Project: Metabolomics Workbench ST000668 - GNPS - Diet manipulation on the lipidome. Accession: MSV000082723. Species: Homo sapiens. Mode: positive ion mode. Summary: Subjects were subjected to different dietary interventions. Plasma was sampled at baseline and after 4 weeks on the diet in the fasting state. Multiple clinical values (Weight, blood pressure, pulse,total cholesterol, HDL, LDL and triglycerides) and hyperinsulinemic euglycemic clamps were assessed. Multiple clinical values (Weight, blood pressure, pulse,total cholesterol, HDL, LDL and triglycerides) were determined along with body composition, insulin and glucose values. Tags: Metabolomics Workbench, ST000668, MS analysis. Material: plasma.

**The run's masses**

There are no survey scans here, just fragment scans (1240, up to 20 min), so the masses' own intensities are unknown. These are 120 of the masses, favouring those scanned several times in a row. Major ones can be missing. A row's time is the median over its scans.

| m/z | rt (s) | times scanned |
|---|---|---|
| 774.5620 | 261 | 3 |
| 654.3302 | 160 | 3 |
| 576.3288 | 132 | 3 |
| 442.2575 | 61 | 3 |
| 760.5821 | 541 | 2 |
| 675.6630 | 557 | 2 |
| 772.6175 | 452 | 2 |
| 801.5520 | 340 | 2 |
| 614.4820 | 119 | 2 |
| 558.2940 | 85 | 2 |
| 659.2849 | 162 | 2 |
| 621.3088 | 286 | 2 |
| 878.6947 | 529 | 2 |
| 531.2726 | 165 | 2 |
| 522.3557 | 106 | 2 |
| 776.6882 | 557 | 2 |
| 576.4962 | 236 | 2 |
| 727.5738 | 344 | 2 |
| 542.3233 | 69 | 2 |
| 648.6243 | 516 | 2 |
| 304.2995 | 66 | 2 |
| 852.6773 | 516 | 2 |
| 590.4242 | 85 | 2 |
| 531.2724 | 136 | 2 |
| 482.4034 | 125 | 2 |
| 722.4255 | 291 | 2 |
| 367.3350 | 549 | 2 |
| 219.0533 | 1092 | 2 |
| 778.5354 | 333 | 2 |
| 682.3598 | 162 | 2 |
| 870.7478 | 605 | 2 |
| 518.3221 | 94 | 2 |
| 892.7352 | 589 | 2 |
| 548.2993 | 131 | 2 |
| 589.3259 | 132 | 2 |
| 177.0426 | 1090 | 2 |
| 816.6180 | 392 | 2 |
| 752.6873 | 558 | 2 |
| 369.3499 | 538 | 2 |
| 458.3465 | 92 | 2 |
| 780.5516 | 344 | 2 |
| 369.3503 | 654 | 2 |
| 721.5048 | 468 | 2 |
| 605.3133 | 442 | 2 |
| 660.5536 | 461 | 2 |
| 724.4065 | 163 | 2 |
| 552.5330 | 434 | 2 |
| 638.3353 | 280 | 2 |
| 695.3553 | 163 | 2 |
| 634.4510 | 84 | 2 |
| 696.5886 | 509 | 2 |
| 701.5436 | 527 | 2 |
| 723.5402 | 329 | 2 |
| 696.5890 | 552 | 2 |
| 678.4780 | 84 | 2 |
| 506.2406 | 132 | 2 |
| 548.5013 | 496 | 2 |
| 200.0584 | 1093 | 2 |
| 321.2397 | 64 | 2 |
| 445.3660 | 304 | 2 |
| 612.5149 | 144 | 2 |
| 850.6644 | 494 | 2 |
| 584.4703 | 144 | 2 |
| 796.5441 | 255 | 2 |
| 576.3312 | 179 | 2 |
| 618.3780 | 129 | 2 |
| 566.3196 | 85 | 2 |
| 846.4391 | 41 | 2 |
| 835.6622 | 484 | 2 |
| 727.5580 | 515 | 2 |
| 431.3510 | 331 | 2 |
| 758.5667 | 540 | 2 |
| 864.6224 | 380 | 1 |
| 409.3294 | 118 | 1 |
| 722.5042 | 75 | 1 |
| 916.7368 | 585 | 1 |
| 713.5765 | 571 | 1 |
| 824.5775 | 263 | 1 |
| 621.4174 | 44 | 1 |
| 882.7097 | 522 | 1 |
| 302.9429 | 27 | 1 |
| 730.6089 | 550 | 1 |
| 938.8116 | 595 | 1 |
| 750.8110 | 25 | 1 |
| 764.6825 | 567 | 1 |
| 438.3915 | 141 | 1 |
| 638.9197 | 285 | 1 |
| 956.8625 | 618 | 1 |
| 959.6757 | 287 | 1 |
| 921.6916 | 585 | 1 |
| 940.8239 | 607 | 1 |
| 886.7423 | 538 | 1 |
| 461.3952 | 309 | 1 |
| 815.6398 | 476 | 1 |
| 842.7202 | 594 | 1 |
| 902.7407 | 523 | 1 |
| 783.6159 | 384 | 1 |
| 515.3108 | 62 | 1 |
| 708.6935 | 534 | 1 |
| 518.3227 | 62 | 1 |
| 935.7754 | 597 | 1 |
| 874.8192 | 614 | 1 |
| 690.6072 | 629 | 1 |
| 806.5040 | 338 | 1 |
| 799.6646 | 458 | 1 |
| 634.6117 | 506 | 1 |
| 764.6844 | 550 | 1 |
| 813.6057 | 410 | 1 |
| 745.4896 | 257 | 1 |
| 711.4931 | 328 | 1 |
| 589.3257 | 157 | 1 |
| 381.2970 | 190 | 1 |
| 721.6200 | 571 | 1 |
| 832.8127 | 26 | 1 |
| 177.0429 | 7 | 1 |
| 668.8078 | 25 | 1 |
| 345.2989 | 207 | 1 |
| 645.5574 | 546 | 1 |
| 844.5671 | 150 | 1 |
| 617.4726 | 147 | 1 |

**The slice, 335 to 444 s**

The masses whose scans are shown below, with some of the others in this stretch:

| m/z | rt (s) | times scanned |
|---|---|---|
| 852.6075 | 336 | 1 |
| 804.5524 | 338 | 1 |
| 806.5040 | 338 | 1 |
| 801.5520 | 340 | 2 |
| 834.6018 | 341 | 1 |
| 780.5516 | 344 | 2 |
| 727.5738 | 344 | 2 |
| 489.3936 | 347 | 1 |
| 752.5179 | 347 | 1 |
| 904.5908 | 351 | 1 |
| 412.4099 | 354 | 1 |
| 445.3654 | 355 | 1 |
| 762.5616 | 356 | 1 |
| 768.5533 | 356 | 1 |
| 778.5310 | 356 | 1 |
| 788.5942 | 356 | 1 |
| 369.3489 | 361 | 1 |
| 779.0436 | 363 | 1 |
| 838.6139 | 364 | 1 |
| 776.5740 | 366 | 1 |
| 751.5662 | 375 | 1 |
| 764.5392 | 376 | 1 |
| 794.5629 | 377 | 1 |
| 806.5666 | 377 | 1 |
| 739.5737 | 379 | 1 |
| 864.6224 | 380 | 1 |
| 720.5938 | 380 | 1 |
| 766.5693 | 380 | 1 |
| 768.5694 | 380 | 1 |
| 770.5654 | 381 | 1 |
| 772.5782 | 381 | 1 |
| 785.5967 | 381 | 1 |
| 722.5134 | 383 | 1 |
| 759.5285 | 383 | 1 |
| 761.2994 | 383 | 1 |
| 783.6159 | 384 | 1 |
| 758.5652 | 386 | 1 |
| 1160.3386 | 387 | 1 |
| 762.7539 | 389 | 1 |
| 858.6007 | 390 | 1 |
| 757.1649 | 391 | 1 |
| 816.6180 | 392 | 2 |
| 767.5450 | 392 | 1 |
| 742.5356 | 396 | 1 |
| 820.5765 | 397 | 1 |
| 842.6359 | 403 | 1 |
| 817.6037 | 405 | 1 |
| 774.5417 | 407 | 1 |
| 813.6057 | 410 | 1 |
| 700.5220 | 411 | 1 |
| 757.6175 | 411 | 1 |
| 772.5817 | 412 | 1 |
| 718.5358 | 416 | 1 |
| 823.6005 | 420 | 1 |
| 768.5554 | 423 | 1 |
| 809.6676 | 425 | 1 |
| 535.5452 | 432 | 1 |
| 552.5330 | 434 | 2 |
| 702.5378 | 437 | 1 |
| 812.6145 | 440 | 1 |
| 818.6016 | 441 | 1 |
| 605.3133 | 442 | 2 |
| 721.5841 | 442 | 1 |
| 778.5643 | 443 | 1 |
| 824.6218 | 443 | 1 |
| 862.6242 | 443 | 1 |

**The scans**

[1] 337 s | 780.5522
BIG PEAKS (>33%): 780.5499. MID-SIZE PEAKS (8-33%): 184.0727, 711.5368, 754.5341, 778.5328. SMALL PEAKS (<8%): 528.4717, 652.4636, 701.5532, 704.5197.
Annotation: Fragments are those of a phosphatidylcholine. Mass fits PC 36:5, C44H78NO8P, as [M+H]+.

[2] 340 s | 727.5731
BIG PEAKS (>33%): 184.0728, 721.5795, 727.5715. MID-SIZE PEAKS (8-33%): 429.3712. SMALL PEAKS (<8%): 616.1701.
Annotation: Level 3: SM 36:3;O2 | C41H79N2O6P | [M+H]+.

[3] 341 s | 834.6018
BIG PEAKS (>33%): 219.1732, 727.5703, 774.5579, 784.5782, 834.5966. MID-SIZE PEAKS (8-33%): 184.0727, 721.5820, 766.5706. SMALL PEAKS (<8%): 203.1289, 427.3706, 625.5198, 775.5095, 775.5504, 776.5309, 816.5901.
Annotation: Ion C48H85NO8P+, likely [M+H]+ of C48H84NO8P; structure open. This scan alone may not settle the call. Estimated probability 0.74.

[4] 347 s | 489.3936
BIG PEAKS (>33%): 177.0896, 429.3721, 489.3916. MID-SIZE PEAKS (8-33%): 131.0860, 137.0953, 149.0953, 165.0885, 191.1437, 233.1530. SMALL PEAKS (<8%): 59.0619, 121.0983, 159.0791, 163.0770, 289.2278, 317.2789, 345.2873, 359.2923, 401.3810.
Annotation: Ion formula C31H53O4+; adduct and structure open. Estimated probability 0.98.

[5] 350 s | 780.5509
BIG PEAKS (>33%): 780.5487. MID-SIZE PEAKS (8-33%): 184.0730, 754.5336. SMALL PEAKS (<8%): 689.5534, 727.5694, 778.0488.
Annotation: [M+H]+ of PC 36:5, C44H78NO8P (rule-based lipid annotation).

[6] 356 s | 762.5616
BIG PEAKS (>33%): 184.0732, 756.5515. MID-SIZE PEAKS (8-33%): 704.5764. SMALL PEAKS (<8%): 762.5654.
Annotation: Best ion formula, uncertain: C41H81NO9P+. Much of the strong signal is not assigned to this ion.

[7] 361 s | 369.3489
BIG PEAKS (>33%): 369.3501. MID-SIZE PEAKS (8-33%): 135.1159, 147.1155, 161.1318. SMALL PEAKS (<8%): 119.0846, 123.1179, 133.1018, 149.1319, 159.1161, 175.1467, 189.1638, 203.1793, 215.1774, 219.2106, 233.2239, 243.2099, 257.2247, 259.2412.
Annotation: Ion formula C27H45+; adduct and structure open. Estimated probability 1.00. Class: Steroids and steroid derivatives.

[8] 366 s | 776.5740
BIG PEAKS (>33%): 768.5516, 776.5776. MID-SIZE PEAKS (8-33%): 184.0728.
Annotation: Best ion formula, uncertain: C42H83NO9P+. This scan alone may not settle the call.

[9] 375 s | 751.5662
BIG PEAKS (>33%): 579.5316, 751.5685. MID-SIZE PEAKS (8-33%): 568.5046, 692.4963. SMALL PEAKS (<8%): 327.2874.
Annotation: Best ion formula, uncertain: C41H81N2NaO6P+.

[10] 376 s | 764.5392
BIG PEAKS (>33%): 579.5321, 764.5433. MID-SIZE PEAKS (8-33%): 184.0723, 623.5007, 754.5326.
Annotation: Lipid: PS 34:0 (C40H78NO10P, [M+H]+).

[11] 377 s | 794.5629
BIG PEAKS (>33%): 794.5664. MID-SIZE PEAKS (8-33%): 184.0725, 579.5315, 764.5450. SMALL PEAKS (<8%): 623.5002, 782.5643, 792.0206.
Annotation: Best ion formula, uncertain: C45H81NO8P+. This scan alone may not settle the call. Estimated probability 0.70.

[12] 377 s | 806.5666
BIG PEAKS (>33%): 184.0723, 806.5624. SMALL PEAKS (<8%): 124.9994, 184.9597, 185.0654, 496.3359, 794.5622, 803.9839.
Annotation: phosphatidylcholine; PC 38:6; C46H80NO8P; [M+H]+.

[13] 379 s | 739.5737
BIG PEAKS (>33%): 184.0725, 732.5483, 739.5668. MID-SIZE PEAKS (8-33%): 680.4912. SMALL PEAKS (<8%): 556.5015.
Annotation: Best ion formula, uncertain: C40H81N2NaO6P+.

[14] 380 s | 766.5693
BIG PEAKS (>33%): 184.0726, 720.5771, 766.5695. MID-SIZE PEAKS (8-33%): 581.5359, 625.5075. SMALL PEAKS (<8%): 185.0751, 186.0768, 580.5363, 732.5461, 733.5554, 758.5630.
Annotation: Lipid: PC O-36:5 (C44H80NO7P, [M+H]+). Sum composition; the individual chains are not resolved.

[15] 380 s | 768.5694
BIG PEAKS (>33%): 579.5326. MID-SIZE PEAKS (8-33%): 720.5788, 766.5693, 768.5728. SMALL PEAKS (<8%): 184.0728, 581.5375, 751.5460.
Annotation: Fragments are those of a phosphatidylglycerol (or its isomer BMP). Mass fits PG 34:0, C40H79O10P, as [M+NH4]+. Only the total of carbons and double bonds is known.

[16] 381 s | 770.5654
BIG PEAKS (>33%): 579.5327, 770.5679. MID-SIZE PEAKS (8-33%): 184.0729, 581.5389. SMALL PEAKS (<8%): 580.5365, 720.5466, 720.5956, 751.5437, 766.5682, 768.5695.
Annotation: Best ion formula, uncertain: C43H81NO8P+. Estimated probability 0.89. Class: Glycerophospholipids. This scan alone may not settle the call.

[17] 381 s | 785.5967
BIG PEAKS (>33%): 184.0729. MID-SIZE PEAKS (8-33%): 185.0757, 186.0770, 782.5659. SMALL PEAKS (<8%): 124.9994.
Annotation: Best ion formula, uncertain: C40H86N2O10P+. Another ion of the same compound would help confirm this. Estimated probability 0.84.

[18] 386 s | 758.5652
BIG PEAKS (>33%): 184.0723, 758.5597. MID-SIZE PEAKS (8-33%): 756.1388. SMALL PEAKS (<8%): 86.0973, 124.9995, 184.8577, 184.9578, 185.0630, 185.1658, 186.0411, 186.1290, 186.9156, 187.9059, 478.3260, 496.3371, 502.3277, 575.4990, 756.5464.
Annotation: [M+H]+ of PC 34:2, C42H80NO8P (rule-based lipid annotation).

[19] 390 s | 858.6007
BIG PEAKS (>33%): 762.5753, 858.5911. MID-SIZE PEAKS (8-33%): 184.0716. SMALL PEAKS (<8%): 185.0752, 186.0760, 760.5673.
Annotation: Best ion formula, uncertain: C50H85NO8P+. This scan alone may not settle the call. Estimated probability 0.62.

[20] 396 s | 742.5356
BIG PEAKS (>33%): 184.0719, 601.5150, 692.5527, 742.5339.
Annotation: Best ion formula, uncertain: C41H77NO8P+. Estimated probability 0.83. Class: Glycerophospholipids.

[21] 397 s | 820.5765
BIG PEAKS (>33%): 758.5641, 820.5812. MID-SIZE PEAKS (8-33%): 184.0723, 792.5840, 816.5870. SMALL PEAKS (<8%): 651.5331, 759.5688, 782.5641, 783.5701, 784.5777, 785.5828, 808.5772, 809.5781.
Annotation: Best ion formula, uncertain: C47H83NO8P+. This scan alone may not settle the call.

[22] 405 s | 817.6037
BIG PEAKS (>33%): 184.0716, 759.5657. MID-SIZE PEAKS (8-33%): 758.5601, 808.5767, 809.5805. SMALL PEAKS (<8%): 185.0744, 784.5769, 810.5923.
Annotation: A weak lead: PC 36:3;O, C44H82NO9P, [M+NH4]+. Estimated probability 0.64.

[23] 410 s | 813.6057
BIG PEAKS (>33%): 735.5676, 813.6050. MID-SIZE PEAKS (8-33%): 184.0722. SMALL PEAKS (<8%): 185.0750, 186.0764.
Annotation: Best ion formula, uncertain: C45H86N2O8P+. This scan alone may not settle the call. Estimated probability 0.69.

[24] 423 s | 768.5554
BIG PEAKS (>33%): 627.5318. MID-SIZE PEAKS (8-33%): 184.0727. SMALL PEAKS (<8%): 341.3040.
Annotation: Best ion formula, uncertain: C43H79NO8P+. Estimated probability 0.64. Class: Glycerophospholipids.

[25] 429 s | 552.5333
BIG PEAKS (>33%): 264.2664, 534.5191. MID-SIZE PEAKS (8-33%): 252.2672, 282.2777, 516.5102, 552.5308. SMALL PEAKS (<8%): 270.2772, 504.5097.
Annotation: Fragments are those of a ceramide. Mass fits Cer 18:1;O2/17:0, C35H69NO3, as [M+H]+. Double-bond positions are not determined.

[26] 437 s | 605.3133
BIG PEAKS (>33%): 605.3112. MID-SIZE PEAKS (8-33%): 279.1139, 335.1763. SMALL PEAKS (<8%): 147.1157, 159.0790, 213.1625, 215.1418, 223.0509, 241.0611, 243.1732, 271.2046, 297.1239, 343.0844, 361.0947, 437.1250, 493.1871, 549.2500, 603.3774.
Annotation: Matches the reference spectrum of Bis (2,4-di-tert-butylphenyl) pentaerythritol diphosphite. Formula C33H50O6P2, ion [M+H]+, structure CC(C)(C)c1ccc(OP2OCC3(CO2)COP(Oc2ccc(C(C)(C)C)cc2C(C)(C)C)OC3)c(C(C)(C)C)c1.

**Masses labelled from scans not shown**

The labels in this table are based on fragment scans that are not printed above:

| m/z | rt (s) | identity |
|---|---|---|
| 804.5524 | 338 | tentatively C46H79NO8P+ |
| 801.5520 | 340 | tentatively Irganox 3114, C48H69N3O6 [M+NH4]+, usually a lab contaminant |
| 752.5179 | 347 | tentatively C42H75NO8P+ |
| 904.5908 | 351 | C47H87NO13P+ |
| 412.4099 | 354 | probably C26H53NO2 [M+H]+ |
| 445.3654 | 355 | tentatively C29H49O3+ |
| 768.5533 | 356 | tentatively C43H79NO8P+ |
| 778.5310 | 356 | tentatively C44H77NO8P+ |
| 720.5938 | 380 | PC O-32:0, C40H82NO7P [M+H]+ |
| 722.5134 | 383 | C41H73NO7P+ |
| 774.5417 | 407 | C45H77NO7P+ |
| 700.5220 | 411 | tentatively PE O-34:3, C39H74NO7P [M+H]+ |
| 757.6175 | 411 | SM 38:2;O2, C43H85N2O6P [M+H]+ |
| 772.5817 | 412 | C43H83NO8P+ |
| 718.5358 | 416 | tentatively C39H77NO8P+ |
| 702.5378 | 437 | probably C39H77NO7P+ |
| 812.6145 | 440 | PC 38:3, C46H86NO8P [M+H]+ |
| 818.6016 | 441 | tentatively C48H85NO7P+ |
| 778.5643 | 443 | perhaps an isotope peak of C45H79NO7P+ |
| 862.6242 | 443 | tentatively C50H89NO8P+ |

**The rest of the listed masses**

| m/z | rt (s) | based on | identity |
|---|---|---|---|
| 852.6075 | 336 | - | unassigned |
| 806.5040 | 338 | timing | probably [M+Na]+ of the molecule that gives 801.5520 (tentatively Irganox 3114), usually a lab contaminant |
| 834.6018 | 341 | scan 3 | probably C48H84NO8P [M+H]+ |
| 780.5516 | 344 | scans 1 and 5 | PC 36:5, C44H78NO8P [M+H]+ |
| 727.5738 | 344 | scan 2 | SM 36:3;O2, C41H79N2O6P [M+H]+ |
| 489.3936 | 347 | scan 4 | C31H53O4+ |
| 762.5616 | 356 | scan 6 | tentatively C41H81NO9P+ (the spectrum may be mixed) |
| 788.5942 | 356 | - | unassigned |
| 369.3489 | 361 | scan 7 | C27H45+ |
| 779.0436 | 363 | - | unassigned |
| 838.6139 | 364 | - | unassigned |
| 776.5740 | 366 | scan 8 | tentatively C42H83NO9P+ |
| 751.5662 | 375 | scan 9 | tentatively C41H81N2NaO6P+ |
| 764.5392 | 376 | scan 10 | PS 34:0, C40H78NO10P [M+H]+ |
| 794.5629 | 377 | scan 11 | tentatively C45H81NO8P+ |
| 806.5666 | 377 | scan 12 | PC 38:6, C46H80NO8P [M+H]+ |
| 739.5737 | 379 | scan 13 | tentatively C40H81N2NaO6P+ |
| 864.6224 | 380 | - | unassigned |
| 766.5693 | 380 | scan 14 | PC O-36:5, C44H80NO7P [M+H]+ |
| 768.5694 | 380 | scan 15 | PG 34:0 or its isomer BMP, C40H79O10P [M+NH4]+ |
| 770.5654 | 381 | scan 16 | tentatively C43H81NO8P+ |
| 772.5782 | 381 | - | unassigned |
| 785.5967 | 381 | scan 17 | tentatively C40H86N2O10P+ |
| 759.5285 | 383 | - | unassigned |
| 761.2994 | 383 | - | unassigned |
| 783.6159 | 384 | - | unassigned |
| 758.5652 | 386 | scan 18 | PC 34:2, C42H80NO8P [M+H]+ |
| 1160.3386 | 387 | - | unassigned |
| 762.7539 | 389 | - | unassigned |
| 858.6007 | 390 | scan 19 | tentatively C50H85NO8P+ |
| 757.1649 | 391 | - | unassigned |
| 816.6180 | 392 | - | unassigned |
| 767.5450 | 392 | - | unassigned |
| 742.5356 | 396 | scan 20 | tentatively C41H77NO8P+ |
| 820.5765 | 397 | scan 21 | tentatively C47H83NO8P+ |
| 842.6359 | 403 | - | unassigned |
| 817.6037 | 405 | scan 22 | tentatively PC 36:3;O, C44H82NO9P [M+NH4]+ |
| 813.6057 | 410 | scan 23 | tentatively C45H86N2O8P+ |
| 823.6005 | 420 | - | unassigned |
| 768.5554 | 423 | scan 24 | tentatively C43H79NO8P+ |
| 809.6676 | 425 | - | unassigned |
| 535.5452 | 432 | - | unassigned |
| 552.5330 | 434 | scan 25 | Cer 18:1;O2/17:0, C35H69NO3 [M+H]+ |
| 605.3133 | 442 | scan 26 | putatively Bis (2,4-di-tert-butylphenyl) pentaerythritol diphosphite, C33H50O6P2 [M+H]+, usually a lab contaminant |
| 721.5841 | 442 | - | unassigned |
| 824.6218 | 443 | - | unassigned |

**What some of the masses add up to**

- At 340 s, 2 masses probably come from one molecule, tentatively Irganox 3114 (C48H69N3O6), usually a lab contaminant: 801.5520 [M+NH4]+ and 806.5040 [M+Na]+.